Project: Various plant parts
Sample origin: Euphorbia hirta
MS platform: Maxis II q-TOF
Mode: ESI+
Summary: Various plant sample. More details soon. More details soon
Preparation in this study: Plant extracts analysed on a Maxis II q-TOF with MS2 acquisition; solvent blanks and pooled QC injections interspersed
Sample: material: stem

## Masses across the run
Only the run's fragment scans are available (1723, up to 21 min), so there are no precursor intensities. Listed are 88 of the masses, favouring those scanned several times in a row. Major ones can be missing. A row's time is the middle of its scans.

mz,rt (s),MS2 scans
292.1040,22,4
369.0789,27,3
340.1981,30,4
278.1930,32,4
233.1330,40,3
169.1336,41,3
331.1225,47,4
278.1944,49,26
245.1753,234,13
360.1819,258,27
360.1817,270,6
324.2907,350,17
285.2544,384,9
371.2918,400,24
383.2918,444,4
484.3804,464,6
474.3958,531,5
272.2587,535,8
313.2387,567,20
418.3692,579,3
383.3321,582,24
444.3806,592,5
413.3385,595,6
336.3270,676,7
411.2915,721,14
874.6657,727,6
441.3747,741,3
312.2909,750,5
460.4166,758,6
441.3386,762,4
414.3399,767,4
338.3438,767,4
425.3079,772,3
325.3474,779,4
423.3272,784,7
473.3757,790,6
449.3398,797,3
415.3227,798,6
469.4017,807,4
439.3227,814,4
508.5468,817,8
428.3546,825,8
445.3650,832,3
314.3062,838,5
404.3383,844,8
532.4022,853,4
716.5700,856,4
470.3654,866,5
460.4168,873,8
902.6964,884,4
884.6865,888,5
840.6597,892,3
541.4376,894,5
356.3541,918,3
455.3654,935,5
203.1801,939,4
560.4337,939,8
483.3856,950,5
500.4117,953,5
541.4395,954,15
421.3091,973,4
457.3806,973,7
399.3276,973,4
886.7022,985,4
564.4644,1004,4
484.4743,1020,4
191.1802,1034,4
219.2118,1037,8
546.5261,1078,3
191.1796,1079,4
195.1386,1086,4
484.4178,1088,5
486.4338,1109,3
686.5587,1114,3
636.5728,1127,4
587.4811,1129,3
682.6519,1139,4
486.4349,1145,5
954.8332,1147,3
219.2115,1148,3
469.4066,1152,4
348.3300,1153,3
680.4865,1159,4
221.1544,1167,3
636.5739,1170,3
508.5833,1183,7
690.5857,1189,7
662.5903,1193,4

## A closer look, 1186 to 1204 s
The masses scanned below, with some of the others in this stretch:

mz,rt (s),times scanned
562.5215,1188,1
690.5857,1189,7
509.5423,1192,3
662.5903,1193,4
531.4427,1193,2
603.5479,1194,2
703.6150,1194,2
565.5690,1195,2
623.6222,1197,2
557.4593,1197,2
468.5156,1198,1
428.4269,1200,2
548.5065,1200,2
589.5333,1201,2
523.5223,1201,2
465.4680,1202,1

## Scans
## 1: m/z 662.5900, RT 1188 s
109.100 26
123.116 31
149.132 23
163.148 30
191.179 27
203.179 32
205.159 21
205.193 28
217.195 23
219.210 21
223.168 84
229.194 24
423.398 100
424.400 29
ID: Tentative formulas, best first: C45H76NO2+ 0.81. If right, neutral C45H72O2, [M+NH4]+. Under C45H76NO2+: peaks explained: 423.398 C31H51+, 229.194 C17H25+, 223.168 C14H23O2+, 219.210 C16H27+, 217.195 C16H25+, 205.159 C14H21O+, 203.179 C15H23+, 191.179 C14H23+, 163.148 C12H19+, 109.100 C8H13+. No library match.

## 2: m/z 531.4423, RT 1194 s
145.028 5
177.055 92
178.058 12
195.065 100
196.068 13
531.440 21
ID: Ion formula C34H59O4+; adduct and structure open. Class: Cinnamic acids and derivatives.
Assigned peaks:
- 145.028 C9H5O2+
- 177.055 C10H9O3+
- 195.065 C10H11O4+
- 531.440 C34H59O4+ (precursor)

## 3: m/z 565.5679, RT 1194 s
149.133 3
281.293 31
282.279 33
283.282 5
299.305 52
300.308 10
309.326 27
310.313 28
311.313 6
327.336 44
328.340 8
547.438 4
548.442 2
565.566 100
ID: Likely N-[2-(hexadecanoylamino)ethyl]octadecanamide, CCCCCCCCCCCCCCCCCC(=O)NCCNC(=O)CCCCCCCCCCCCCCC or a close isomer (C36H72N2O2, [M+H]+).
Assigned peaks:
- 281.293 C18H37N2+
- 282.279 C18H36NO+
- 299.305 C18H39N2O+
- 309.326 C20H41N2+
- 327.336 C20H43N2O+
- 565.566 C36H73N2O2+ (precursor)

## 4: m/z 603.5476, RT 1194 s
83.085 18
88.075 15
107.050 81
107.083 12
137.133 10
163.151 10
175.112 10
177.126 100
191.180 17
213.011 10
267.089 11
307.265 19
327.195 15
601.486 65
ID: By mass alone: 137.133 C10H17+, 107.050 C7H7O+, 88.075 C4H10NO+, 83.085 C6H11+. Formula: undetermined. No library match.

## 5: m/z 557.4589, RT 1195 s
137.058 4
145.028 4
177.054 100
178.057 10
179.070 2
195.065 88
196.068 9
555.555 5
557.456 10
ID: Ion formula probably C36H61O4+. Class: Cinnamic acids and derivatives.
Assigned peaks:
- 145.028 C9H5O2+
- 177.054 C10H9O3+
- 195.065 C10H11O4+
- 557.456 C36H61O4+ (precursor)

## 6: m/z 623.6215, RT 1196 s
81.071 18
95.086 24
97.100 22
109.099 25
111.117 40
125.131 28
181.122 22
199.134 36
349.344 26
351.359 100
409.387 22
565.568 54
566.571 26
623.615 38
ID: By mass alone: 125.131 C9H17+. Formula: undetermined. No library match.

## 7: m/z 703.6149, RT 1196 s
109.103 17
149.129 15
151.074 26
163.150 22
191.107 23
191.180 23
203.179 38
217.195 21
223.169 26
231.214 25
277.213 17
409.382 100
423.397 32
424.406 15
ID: Tentative formulas, best first: C47H79N2O2+ 0.12. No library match.

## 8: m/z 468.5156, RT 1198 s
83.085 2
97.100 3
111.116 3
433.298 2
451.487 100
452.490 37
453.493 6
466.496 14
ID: C31H66NO+; most likely C31H62O as [M+NH4]+. No structure assigned. This scan alone may not settle the call.
Assigned peaks:
- 451.487 C31H63O+ loss of NH3

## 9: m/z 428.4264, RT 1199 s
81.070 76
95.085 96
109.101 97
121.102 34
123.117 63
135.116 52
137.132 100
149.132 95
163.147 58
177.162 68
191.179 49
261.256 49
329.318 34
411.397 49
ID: Ion formula C30H54N+; adduct and structure open.
Assigned peaks:
- 81.070 C6H9+
- 95.085 C7H11+
- 109.101 C8H13+
- 137.132 C10H17+
- 163.147 C12H19+
- 191.179 C14H23+
- 261.256 C19H33+
- 329.318 C24H41+ loss of C6H13N
- 411.397 C30H51+ loss of NH3

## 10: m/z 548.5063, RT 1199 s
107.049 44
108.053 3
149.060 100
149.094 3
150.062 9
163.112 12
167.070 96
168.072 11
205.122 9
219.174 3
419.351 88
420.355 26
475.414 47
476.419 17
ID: Likely Irganox 1076, CCCCCCCCCCCCCCCCCCOC(=O)CCc1cc(C(C)(C)C)c(O)c(C(C)(C)C)c1 or a close isomer (C35H62O3, [M+NH4]+). Class: Fatty Acyls.
Assigned peaks:
- 107.049 C7H7O+
- 149.060 C9H9O2+
- 163.112 C11H15O+
- 167.070 C9H11O3+
- 205.122 C13H17O2+
- 419.351 C27H47O3+
- 475.414 C31H55O3+ loss of C4H11N

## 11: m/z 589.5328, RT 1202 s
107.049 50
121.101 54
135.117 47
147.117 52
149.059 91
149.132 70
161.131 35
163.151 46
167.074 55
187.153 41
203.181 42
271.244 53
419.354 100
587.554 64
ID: By mass alone: 161.131 C12H17+, 107.049 C7H7O+. Formula: undetermined. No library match.

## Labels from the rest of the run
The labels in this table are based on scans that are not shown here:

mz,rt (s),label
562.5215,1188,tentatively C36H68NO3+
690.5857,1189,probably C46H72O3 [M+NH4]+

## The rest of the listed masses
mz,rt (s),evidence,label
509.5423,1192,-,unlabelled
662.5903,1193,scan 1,unlabelled
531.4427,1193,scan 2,C34H59O4+
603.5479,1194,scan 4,unlabelled
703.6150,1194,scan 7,unlabelled
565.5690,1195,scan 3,"likely N-[2-(hexadecanoylamino)ethyl]octadecanamide or an isomer, C36H72N2O2 [M+H]+, usually a lab contaminant"
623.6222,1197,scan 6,unlabelled
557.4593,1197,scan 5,tentatively C36H61O4+
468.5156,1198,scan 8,probably C31H62O [M+NH4]+
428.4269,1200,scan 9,C30H54N+
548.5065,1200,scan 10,"likely Irganox 1076 or an isomer, C35H62O3 [M+NH4]+, usually a lab contaminant"
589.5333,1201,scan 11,unlabelled
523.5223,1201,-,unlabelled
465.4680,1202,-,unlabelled